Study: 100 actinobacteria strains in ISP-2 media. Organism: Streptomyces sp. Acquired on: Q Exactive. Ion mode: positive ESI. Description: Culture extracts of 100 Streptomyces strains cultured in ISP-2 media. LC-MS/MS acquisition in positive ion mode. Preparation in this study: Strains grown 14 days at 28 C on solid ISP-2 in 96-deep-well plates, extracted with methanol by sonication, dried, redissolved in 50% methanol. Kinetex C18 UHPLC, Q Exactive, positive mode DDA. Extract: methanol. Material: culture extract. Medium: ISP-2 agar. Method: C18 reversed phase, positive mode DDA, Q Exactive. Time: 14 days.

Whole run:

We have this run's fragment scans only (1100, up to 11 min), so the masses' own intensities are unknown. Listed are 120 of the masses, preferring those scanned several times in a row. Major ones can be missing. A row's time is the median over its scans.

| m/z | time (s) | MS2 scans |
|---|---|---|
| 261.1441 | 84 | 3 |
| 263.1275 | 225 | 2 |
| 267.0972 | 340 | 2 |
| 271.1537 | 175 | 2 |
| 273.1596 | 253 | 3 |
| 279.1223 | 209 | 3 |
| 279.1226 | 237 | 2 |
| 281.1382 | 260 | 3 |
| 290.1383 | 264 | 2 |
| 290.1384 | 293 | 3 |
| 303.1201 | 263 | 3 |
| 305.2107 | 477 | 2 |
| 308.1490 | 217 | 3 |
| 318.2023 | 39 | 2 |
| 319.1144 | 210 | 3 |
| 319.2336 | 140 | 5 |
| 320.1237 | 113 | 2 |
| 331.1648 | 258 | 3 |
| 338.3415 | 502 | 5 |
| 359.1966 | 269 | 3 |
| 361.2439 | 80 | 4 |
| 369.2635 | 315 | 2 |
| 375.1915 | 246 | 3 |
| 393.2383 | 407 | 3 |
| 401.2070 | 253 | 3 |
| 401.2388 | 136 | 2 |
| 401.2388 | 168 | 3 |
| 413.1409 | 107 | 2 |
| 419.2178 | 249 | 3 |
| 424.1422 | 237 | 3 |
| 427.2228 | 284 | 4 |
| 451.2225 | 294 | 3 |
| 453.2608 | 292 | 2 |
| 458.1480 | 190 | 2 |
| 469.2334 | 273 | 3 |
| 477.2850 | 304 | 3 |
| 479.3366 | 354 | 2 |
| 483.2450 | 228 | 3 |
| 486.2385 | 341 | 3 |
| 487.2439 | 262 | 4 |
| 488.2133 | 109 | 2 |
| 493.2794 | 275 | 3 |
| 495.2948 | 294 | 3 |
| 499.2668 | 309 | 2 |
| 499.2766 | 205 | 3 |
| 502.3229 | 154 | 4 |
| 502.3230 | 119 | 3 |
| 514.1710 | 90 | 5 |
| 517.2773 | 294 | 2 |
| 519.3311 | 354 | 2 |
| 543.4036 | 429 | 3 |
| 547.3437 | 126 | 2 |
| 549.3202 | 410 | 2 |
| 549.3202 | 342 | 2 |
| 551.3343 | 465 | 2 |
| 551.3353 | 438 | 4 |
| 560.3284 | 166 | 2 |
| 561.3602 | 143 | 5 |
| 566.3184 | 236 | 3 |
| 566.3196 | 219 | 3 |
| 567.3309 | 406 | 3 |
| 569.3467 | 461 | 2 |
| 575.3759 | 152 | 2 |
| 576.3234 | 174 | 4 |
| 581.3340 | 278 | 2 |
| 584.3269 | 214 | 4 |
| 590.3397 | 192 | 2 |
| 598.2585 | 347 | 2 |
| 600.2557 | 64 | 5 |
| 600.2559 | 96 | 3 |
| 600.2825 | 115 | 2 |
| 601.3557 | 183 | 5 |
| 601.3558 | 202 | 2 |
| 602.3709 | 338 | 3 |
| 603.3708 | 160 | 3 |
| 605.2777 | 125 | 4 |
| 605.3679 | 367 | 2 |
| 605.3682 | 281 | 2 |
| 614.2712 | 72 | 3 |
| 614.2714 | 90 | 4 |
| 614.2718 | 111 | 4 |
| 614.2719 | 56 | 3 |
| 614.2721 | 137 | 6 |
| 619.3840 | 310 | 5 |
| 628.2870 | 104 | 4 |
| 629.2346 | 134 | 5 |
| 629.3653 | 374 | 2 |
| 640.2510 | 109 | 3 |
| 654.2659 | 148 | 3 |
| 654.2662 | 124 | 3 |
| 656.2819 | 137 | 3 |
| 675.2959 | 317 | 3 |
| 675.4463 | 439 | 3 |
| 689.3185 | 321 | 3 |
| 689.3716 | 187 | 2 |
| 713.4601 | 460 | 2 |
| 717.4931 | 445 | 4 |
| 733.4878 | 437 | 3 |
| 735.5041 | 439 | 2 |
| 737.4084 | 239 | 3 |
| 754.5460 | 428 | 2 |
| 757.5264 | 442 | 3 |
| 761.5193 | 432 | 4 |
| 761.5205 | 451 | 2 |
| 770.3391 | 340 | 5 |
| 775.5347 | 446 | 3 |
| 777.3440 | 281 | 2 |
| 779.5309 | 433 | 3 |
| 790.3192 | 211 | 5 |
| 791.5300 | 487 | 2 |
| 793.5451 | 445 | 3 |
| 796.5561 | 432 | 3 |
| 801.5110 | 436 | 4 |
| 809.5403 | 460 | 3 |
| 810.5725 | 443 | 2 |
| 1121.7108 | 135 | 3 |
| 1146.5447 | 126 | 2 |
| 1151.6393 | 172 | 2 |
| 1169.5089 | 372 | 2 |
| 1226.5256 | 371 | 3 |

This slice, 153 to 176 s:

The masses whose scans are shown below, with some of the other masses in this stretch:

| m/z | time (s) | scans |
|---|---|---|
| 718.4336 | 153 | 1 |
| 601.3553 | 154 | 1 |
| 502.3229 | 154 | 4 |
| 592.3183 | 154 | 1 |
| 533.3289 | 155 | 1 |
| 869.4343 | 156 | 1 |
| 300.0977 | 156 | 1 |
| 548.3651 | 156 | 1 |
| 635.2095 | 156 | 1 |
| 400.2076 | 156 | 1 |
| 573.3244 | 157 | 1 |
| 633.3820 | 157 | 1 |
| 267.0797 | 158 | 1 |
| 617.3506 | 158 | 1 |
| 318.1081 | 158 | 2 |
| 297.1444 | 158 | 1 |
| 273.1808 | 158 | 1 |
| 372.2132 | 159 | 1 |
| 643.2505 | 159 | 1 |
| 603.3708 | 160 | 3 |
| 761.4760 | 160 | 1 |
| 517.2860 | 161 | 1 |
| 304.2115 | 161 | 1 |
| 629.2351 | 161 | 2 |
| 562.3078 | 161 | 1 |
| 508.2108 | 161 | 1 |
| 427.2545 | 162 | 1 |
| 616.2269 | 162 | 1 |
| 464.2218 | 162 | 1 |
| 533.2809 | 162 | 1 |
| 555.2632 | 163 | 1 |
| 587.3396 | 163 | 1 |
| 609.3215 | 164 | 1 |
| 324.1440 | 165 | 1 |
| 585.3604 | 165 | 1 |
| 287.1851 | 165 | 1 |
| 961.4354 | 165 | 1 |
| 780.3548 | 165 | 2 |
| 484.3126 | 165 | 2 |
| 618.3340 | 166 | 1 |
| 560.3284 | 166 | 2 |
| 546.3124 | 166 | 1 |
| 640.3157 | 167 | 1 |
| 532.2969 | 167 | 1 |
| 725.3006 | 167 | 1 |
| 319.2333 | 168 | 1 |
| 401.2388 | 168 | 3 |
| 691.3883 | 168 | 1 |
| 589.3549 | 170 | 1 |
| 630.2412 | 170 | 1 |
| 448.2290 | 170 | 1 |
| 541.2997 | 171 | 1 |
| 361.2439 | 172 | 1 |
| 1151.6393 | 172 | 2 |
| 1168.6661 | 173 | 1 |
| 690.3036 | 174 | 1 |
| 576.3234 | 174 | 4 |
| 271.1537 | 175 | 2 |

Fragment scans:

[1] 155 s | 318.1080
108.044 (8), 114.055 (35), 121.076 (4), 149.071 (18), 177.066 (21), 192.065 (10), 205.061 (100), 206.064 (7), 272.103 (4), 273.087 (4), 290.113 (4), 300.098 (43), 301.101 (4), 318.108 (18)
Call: Composition C15H16N3O5+; not identified further. (p = 1.00).
Peak assignments:
318.108: C15H16N3O5+ precursor
300.098: C15H14N3O4+ (loss of H2O)
272.103: C14H14N3O3+ (loss of CH2O2)
205.061: C10H9N2O3+
192.065: C10H10NO3+
177.066: C9H9N2O2+
149.071: C8H9N2O+
121.076: C7H9N2+
114.055: C5H8NO2+
108.044: C6H6NO+

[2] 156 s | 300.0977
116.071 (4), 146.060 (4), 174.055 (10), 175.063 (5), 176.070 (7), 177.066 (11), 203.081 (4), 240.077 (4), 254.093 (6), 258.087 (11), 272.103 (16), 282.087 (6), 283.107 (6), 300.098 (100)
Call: Composition C15H14N3O4+; not identified further. (p = 0.97).
Peak assignments:
300.098: C15H14N3O4+ precursor
282.087: C15H12N3O3+ (loss of H2O)
272.103: C14H14N3O3+ (loss of CO)
258.087: C13H12N3O3+ (loss of C2H2O)
254.093: C14H12N3O2+ (loss of CH2O2)
240.077: C13H10N3O2+ (loss of C2H4O2)
203.081: C11H11N2O2+ (loss of C4H3NO2)
177.066: C9H9N2O2+
176.070: C10H10NO2+
175.063: C10H9NO2+•
174.055: C10H8NO2+
146.060: C9H8NO+

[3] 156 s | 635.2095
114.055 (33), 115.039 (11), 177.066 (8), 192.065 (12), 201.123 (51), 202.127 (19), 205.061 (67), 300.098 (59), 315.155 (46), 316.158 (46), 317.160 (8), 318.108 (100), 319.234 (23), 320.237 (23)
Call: The ion at 318.108 would be the monomer if this is a proton-bound dimer. Low-mass fragments fit 115.039 C5H7O3+, 114.055 C5H8NO2+. No confident formula. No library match.

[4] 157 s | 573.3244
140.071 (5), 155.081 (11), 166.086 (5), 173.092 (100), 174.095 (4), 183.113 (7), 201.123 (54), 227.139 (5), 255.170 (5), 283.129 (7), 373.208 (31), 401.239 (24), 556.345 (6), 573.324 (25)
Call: Likely formula C25H44N6O9 ([M+H]+, ion C25H45N6O9+). (p = 0.99).
Chance of each structure for C25H44N6O9 [M+H]+:
O=C1CCC(=O)N(O)CCCCCNC(=O)CCC(=O)N(O)CCCCNC(=O)CCC(=O)N(O)CCCCN1: 18%
O=C1CCC(=O)N(O)CCCCCNC(=O)CCC(=O)N(O)CCCNC(=O)CCC(=O)N(O)CCCCCN1 (in silico): 7%
other: 75%
Peak assignments:
573.324: C25H45N6O9+ precursor
401.239: C18H33N4O6+
373.208: C16H29N4O6+
283.129: C13H19N2O5+
255.170: C13H23N2O3+
227.139: C11H19N2O3+
201.123: C9H17N2O3+
183.113: C9H15N2O2+
173.092: C7H13N2O3+
166.086: C9H12NO2+
155.081: C7H11N2O2+
140.071: C7H10NO2+

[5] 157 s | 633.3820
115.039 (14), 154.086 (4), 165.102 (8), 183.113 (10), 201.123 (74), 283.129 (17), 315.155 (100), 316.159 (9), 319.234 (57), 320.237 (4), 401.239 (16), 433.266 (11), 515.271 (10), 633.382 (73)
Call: Likely formula C28H52N6O10 ([M+H]+, ion C28H53N6O10+). (p = 0.99). Likely class: Fatty Acyls.
Peak assignments:
633.382: C28H53N6O10+ precursor
515.271: C23H39N4O9+
433.266: C19H37N4O7+
319.234: C14H31N4O4+
315.155: C14H23N2O6+
283.129: C13H19N2O5+
201.123: C9H17N2O3+
183.113: C9H15N2O2+
165.102: C9H13N2O+
154.086: C8H12NO2+
115.039: C5H7O3+

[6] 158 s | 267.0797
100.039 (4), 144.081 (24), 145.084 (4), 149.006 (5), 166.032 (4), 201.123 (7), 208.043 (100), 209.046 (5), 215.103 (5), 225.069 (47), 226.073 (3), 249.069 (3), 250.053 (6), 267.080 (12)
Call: Likely formula C12H14N2O3S ([M+H]+, ion C12H15N2O3S+). (p = 0.94).
Peak assignments:
267.080: C12H15N2O3S+ precursor
250.053: C12H12NO3S+ (loss of NH3)
225.069: C10H13N2O2S+ (loss of C2H2O)
208.043: C10H10NO2S+ (loss of C2H5NO)
149.006: C8H5OS+
144.081: C10H10N+
100.039: C4H6NO2+

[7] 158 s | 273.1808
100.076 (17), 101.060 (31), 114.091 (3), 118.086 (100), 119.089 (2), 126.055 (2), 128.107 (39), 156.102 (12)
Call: Likely formula C13H24N2O4 ([M+H]+, ion C13H25N2O4+). (p = 0.96).
Peak assignments:
156.102: C8H14NO2+
128.107: C7H14NO+
118.086: C5H12NO2+
101.060: C5H9O2+
100.076: C5H10NO+

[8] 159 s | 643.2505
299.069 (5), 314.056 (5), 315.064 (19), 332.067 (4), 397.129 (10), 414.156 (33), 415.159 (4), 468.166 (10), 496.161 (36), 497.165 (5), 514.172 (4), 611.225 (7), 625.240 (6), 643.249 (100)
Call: Losses from the precursor: H2O to 625.240, CH4O to 611.225. No confident formula. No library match.

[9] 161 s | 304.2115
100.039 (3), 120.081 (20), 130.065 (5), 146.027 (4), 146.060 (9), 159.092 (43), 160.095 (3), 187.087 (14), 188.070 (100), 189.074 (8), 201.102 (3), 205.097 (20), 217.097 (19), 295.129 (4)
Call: Best ion formula, uncertain: C15H30NO5+. This ion alone may not settle the call. Much of the strong signal is not assigned to this ion.

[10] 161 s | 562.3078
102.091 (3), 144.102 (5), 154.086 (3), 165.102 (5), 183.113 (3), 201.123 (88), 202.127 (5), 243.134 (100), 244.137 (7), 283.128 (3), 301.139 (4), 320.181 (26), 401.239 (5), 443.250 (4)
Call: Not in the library, but it fragments like MFO-1 (CC(=O)N(O)CCCCCN=C(O)CCC(=O)N(O)CCCCCN=C(O)CCC(=O)N(O)CCCCC(=O)O) offset by -14.0157 = -CH2. Ion C24H44N5O10+, neutral C24H43N5O10. The formula is firmer than the structure.
Peak assignments:
443.250: C20H35N4O7+
320.181: C13H26N3O6+
301.139: C13H21N2O6+
283.128: C13H19N2O5+
243.134: C11H19N2O4+
201.123: C9H17N2O3+
183.113: C9H15N2O2+
165.102: C9H13N2O+
154.086: C8H12NO2+
144.102: C7H14NO2+
102.091: C5H12NO+

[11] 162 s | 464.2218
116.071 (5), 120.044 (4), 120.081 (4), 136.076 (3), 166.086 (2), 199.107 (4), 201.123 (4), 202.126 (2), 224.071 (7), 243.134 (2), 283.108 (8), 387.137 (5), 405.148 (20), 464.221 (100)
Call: Losses from the precursor: C3H9N to 405.148. Low-mass fragments fit 166.086 C9H12NO2+, 136.076 C8H10NO+, 120.081 C8H10N+, 116.071 C5H10NO2+. Possible markers: 120.081 (phenylalanine immonium). No confident formula. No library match.

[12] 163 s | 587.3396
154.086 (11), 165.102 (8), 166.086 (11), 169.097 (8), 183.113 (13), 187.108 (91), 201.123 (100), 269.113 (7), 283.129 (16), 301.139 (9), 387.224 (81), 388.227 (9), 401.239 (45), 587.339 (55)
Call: Putatively desmethylenylnocardamine (C26H46N6O9, [M+H]+): O=C1CCC(=O)N(O)CCCCCNC(=O)CCC(=O)N(O)CCCCNC(=O)CCC(=O)N(O)CCCCCN1.
Peak assignments:
587.339: C26H47N6O9+ precursor
401.239: C18H33N4O6+
387.224: C17H31N4O6+
301.139: C13H21N2O6+
283.129: C13H19N2O5+
269.113: C12H17N2O5+
201.123: C9H17N2O3+
187.108: C8H15N2O3+
183.113: C9H15N2O2+
169.097: C8H13N2O2+
166.086: C9H12NO2+
165.102: C9H13N2O+
154.086: C8H12NO2+

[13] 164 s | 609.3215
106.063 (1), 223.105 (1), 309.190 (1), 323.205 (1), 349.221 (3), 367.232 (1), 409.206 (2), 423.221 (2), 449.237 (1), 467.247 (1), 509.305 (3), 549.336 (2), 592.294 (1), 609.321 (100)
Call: Elutes with scan 12, and the two masses fit one molecule, C26H46N6O9, as [M+H]+ there and [M+Na]+ here. [M+Na]+ of C26H46N6O9: desmethylenylnocardamine, O=C1CCC(=O)N(O)CCCCCNC(=O)CCC(=O)N(O)CCCCNC(=O)CCC(=O)N(O)CCCCCN1. (p = 0.97). Likely class: Macrolactams.
Chance of each structure for C26H46N6O9 [M+Na]+:
desmethylenylnocardamine, O=C1CCC(=O)N(O)CCCCCNC(=O)CCC(=O)N(O)CCCCNC(=O)CCC(=O)N(O)CCCCCN1: 97%
other: 3%
Peak assignments:
609.321: C26H46N6NaO9+ precursor
592.294: C26H43N5NaO9+ (loss of NH3)
509.305: C22H42N6NaO6+
449.237: C20H34N4NaO6+
409.206: C17H30N4NaO6+
223.105: C9H16N2NaO3+
106.063: C5H9NNa+

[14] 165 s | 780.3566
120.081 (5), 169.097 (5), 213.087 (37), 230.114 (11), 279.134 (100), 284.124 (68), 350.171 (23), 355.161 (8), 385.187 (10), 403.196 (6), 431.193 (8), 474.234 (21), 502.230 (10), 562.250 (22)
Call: Low-mass fragments fit 169.097 C8H13N2O2+, 120.081 C8H10N+. No confident formula. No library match.

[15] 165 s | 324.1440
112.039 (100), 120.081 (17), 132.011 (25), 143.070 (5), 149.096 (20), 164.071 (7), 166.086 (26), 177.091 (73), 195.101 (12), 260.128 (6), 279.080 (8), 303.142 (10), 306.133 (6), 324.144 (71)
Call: Likely formula C16H21NO6 ([M+H]+, ion C16H22NO6+). (p = 0.83).
Peak assignments:
324.144: C16H22NO6+ precursor
306.133: C16H20NO5+ (loss of H2O)
260.128: C15H18NO3+ (loss of CH2O2 + H2O)
195.101: C11H15O3+
177.091: C11H13O2+
166.086: C9H12NO2+
164.071: C9H10NO2+
149.096: C10H13O+
143.070: C7H11O3+
120.081: C8H10N+
112.039: C5H6NO2+

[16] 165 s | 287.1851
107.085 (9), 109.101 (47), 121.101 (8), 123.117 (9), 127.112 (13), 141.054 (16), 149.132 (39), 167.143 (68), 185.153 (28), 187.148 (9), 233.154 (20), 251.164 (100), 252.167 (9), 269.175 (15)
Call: Likely formula C15H26O5 ([M+H]+, ion C15H27O5+). (p = 0.92).
Peak assignments:
269.175: C15H25O4+ (loss of H2O)
251.164: C15H23O3+ (loss of 2 H2O)
233.154: C15H21O2+ (loss of 3 H2O)
187.148: C14H19+
185.153: C11H21O2+
167.143: C11H19O+
149.132: C11H17+
141.054: C7H9O3+
127.112: C8H15O+
123.117: C9H15+
121.101: C9H13+
109.101: C8H13+
107.085: C8H11+

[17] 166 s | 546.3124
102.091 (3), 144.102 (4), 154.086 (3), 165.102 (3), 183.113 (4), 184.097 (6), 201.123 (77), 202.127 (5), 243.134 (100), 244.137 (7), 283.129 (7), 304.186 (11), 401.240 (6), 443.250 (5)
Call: Likely formula C24H43N5O9 ([M+H]+, ion C24H44N5O9+). (p = 0.95).
Chance of each structure for C24H43N5O9 [M+H]+:
CC(=O)N(O)CCCCCNC(=O)CCC(=O)N(O)CCCCCNC(=O)CCC(=O)N(O)CCCC=O (in silico): 16%
CC(=O)N(O)CCCCCNC(=O)CCC(=O)N(O)CCCCCNC(=O)CCC(=O)NCCCC(=O)O (in silico): 4%
other: 80%
Peak assignments:
443.250: C20H35N4O7+
401.240: C18H33N4O6+
304.186: C13H26N3O5+
283.129: C13H19N2O5+
243.134: C11H19N2O4+
201.123: C9H17N2O3+
184.097: C9H14NO3+
144.102: C7H14NO2+

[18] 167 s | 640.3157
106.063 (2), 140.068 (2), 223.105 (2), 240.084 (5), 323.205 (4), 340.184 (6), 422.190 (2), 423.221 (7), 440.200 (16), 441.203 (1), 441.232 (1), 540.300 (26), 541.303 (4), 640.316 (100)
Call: Likely formula C27H47N5O11 ([M+Na]+, ion C27H47N5NaO11+). (p = 0.87). Likely class: Fatty Acyls.
Peak assignments:
640.316: C27H47N5NaO11+ precursor
540.300: C23H43N5NaO8+
440.200: C18H31N3NaO8+
340.184: C14H27N3NaO5+
240.084: C9H15NNaO5+
223.105: C9H16N2NaO3+
140.068: C5H11NNaO2+
106.063: C5H9NNa+

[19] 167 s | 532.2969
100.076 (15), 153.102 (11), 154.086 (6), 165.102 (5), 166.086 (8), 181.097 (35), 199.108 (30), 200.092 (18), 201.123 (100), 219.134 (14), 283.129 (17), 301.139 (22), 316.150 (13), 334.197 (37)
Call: Likely formula C23H41N5O9 ([M+H]+, ion C23H42N5O9+). (p = 0.96).
Chance of each structure for C23H41N5O9 [M+H]+:
O=C(O)CCCCN(O)C(=O)CCC(=O)NCCCCCN(O)C(=O)CCC(=O)NCCCCC=NO (in silico): 10%
other: 90%
Peak assignments:
334.197: C14H28N3O6+
316.150: C13H22N3O6+
301.139: C13H21N2O6+
283.129: C13H19N2O5+
219.134: C9H19N2O4+
201.123: C9H17N2O3+
200.092: C9H14NO4+
199.108: C9H15N2O3+
181.097: C9H13N2O2+
166.086: C9H12NO2+
165.102: C9H13N2O+
154.086: C8H12NO2+
153.102: C8H13N2O+
100.076: C5H10NO+

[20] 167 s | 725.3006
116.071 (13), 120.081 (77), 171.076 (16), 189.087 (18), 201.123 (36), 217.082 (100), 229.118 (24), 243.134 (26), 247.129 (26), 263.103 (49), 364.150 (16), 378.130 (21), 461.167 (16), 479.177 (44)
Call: Low-mass fragments fit 171.076 C7H11N2O3+, 120.081 C8H10N+, 116.071 C5H10NO2+. Possible markers: 120.081 (phenylalanine immonium). No confident formula. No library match.

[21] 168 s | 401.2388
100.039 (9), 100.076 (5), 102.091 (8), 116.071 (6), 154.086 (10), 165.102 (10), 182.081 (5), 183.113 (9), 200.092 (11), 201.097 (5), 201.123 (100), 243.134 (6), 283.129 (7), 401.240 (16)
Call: Formula C18H32N4O6, ion [M+H]+. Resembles Bisucaberin (O=C1CCC(=O)N(O)CCCCCNC(=O)CCC(=O)N(O)CCCCCN1) but not peak for peak; possibly an isomer.
Peak assignments:
401.240: C18H33N4O6+ precursor
283.129: C13H19N2O5+
243.134: C11H19N2O4+
201.123: C9H17N2O3+
183.113: C9H15N2O2+
165.102: C9H13N2O+
154.086: C8H12NO2+
100.039: C4H6NO2+

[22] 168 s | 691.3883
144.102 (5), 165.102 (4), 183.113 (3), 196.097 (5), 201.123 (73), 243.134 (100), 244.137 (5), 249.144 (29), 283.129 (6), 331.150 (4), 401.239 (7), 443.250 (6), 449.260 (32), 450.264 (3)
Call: Likely formula C30H54N6O12 ([M+H]+, ion C30H55N6O12+). (p = 0.71).
Peak assignments:
449.260: C19H37N4O8+
283.129: C13H19N2O5+
249.144: C10H21N2O5+
243.134: C11H19N2O4+
201.123: C9H17N2O3+
196.097: C10H14NO3+
165.102: C9H13N2O+
144.102: C7H14NO2+

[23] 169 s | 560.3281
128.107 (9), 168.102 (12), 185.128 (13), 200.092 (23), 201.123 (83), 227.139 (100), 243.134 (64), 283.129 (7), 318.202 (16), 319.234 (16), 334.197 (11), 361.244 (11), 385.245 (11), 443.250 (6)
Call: Likely formula C25H45N5O9 ([M+H]+, ion C25H46N5O9+). (p = 0.95).
Chance of each structure for C25H45N5O9 [M+H]+:
CC(=O)N(O)CCCCCNC(=O)CCC(=O)N(O)CCCCCNC(=O)CCC(=O)N(O)CCCCC=O (in silico): 6%
CC(=O)N(O)CCCCCNC(=O)CCC(=O)N(O)CCCCCNC(=O)CCC(=O)NC(C(=O)O)C(C)C (in silico): 3%
CC(=O)NCCCCCN(O)C(=O)CCC(=O)NCCCCCN(O)C(=O)CCC(=O)NC(C(=O)O)C(C)C (in silico): 3%
other: 88%
Peak assignments:
443.250: C20H35N4O7+
385.245: C18H33N4O5+
361.244: C16H33N4O5+
334.197: C14H28N3O6+
319.234: C14H31N4O4+
318.202: C14H28N3O5+
283.129: C13H19N2O5+
243.134: C11H19N2O4+
227.139: C11H19N2O3+
201.123: C9H17N2O3+
200.092: C9H14NO4+
185.128: C9H17N2O2+
168.102: C9H14NO2+
128.107: C7H14NO+

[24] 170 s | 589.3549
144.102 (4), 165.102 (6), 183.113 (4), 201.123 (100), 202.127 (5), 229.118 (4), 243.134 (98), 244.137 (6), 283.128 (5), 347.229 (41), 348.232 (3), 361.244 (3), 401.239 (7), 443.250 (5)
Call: Tentatively CC(=O)N(O)CCCCCNC(=O)CCC(=O)N(O)CCCCCNC(=O)CCC(=O)N(O)CCCCCNC=O or a related isomer (C26H48N6O9, [M+H]+). (p = 0.51). Likely class: Fatty Acyls.
Chance of each structure for C26H48N6O9 [M+H]+:
CC(=O)N(O)CCCCCNC(=O)CCC(=O)N(O)CCCCCNC(=O)CCC(=O)N(O)CCCCCNC=O: 15%
CC(=O)NCCCCN(O)C(=O)CCC(=O)NCCCCCN(O)C(=O)CCC(=O)NCCCCCN(O)C(C)=O (in silico): 4%
CC(=O)N(O)CCCCCNC(=O)CCC(=O)N(O)CCCCCNC(=O)CCC(=O)NCCCCC(N)C(=O)O (in silico): 3%
other: 78%
Peak assignments:
443.250: C20H35N4O7+
401.239: C18H33N4O6+
347.229: C15H31N4O5+
283.128: C13H19N2O5+
243.134: C11H19N2O4+
229.118: C10H17N2O4+
201.123: C9H17N2O3+
165.102: C9H13N2O+

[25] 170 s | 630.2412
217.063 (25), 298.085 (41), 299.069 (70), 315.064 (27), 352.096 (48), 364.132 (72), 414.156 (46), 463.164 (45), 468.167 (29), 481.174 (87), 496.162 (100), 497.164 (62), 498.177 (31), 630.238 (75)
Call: Tentative formulas, best first: C32H37N3NaO9+ 0.22. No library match.

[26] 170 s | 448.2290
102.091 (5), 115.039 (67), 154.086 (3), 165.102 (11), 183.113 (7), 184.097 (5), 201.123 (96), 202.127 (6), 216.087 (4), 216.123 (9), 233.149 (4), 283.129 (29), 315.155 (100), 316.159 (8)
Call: Low-mass fragments fit 165.102 C9H13N2O+, 115.039 C5H7O3+. Tentative formulas, best first: C19H34N3O9+ 0.43. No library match.

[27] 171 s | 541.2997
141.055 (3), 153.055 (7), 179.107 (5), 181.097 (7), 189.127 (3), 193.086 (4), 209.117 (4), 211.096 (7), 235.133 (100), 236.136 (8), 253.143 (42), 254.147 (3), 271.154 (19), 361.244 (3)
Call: Best ion formula, uncertain: C28H45O10+. (p = 0.62).
Peak assignments:
271.154: C14H23O5+
253.143: C14H21O4+
235.133: C14H19O3+
211.096: C11H15O4+
209.117: C12H17O3+
179.107: C11H15O2+
153.055: C8H9O3+

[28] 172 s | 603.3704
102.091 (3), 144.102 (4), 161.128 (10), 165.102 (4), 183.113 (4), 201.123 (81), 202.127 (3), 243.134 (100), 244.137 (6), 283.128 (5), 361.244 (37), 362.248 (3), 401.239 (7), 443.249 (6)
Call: [M+H]+ of C27H50N6O9; probably CC(=O)NCCCCCN(O)C(=O)CCC(=O)NCCCCCN(O)C(=O)CCC(=O)NCCCCCN(O)C(C)=O or a near isomer. (p = 0.73). Likely class: Fatty Acyls.
Chance of each structure for C27H50N6O9 [M+H]+:
CC(=O)NCCCCCN(O)C(=O)CCC(=O)NCCCCCN(O)C(=O)CCC(=O)NCCCCCN(O)C(C)=O: 19%
other: 81%
Peak assignments:
443.249: C20H35N4O7+
401.239: C18H33N4O6+
361.244: C16H33N4O5+
283.128: C13H19N2O5+
243.134: C11H19N2O4+
201.123: C9H17N2O3+
165.102: C9H13N2O+
161.128: C7H17N2O2+

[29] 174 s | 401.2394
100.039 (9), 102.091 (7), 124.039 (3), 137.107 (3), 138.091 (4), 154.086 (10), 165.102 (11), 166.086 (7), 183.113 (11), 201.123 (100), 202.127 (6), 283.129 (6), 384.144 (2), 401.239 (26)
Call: Level 3: C18H32N4O6 | [M+H]+ | Bisucaberin or isomer | O=C1CCC(=O)N(O)CCCCCNC(=O)CCC(=O)N(O)CCCCCN1. Belongs to Phenylpropanoids and polyketides > Macrolactams.
Peak assignments:
401.239: C18H33N4O6+ precursor
283.129: C13H19N2O5+
201.123: C9H17N2O3+
183.113: C9H15N2O2+
166.086: C9H12NO2+
165.102: C9H13N2O+
154.086: C8H12NO2+
138.091: C8H12NO+
137.107: C8H13N2+
100.039: C4H6NO2+

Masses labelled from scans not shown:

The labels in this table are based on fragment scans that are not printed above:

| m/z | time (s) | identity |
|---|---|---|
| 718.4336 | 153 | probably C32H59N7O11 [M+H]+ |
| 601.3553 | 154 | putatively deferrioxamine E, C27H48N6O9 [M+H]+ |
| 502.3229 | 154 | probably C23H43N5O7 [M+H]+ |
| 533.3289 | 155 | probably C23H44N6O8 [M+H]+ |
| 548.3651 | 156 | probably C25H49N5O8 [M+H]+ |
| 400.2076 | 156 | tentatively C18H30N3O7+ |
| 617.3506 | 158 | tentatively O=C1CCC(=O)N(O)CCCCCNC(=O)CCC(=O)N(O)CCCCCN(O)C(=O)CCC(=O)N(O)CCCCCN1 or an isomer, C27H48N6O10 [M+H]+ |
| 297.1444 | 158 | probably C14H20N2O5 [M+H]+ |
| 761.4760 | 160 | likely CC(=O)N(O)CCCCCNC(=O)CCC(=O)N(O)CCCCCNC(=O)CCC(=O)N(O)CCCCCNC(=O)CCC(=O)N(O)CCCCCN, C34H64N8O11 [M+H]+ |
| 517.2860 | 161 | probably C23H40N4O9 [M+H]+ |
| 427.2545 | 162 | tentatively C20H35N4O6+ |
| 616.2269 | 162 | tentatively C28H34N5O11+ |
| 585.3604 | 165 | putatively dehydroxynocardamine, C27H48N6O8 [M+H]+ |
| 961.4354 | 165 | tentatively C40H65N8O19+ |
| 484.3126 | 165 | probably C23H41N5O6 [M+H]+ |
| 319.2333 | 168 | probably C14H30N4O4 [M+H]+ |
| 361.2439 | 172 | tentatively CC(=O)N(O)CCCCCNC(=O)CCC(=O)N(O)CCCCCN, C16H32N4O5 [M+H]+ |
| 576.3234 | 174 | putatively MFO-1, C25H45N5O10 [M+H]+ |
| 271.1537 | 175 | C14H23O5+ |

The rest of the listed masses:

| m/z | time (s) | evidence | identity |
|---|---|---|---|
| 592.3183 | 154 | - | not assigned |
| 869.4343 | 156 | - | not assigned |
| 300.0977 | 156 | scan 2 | C15H14N3O4+ |
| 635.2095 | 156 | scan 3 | not assigned |
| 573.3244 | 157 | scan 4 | probably C25H44N6O9 [M+H]+ |
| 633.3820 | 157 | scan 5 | probably C28H52N6O10 [M+H]+ |
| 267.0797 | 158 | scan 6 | probably C12H14N2O3S [M+H]+ |
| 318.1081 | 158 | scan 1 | C15H16N3O5+ |
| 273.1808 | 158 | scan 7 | probably C13H24N2O4 [M+H]+ |
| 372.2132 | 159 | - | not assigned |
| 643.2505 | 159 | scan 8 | not assigned |
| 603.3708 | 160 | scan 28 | likely CC(=O)NCCCCCN(O)C(=O)CCC(=O)NCCCCCN(O)C(=O)CCC(=O)NCCCCCN(O)C(C)=O or an isomer, C27H50N6O9 [M+H]+ |
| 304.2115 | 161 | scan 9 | tentatively C15H30NO5+ (the spectrum may be mixed) |
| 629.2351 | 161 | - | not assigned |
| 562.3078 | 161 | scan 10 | C24H44N5O10+ |
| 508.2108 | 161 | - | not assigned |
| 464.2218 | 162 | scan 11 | not assigned |
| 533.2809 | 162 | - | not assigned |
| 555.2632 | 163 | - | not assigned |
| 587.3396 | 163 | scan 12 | putatively desmethylenylnocardamine, C26H46N6O9 [M+H]+ |
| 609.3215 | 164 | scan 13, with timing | probably [M+Na]+ of the molecule that gives 587.3396 (putatively desmethylenylnocardamine) |
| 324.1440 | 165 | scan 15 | probably C16H21NO6 [M+H]+ |
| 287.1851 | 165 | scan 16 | probably C15H26O5 [M+H]+ |
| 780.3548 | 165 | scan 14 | not assigned |
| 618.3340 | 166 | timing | probably [M+H]+ of the molecule that gives 640.3157 (C27H47N5O11) |
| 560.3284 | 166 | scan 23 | probably C25H45N5O9 [M+H]+ |
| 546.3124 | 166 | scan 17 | probably C24H43N5O9 [M+H]+ |
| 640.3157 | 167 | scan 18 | probably C27H47N5O11 [M+Na]+ |
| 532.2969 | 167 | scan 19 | probably C23H41N5O9 [M+H]+ |
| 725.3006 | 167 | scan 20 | not assigned |
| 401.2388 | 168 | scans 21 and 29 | tentatively Bisucaberin or an isomer, C18H32N4O6 [M+H]+ |
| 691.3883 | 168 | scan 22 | probably C30H54N6O12 [M+H]+ |
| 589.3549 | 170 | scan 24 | tentatively CC(=O)N(O)CCCCCNC(=O)CCC(=O)N(O)CCCCCNC(=O)CCC(=O)N(O)CCCCCNC=O or an isomer, C26H48N6O9 [M+H]+ |
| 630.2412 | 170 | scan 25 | not assigned |
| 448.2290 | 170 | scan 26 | not assigned |
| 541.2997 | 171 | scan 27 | tentatively C28H45O10+ |
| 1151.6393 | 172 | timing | probably [2M+H]+ of the molecule that gives 576.3234 (putatively MFO-1) |
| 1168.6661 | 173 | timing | probably [2M+NH4]+ of the molecule that gives 576.3234 (putatively MFO-1) |
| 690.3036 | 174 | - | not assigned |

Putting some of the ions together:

- At 163 s, 2 masses probably come from one molecule, putatively desmethylenylnocardamine (C26H46N6O9): 587.3396 [M+H]+ and 609.3215 [M+Na]+.
- At 167 s, 2 masses probably come from one molecule, C27H47N5O11: 640.3157 [M+Na]+ and 618.3340 [M+H]+.
- At 174 s, 3 masses probably come from one molecule, putatively MFO-1 (C25H45N5O10): 576.3234 [M+H]+, 1151.6393 [2M+H]+ and 1168.6661 [2M+NH4]+.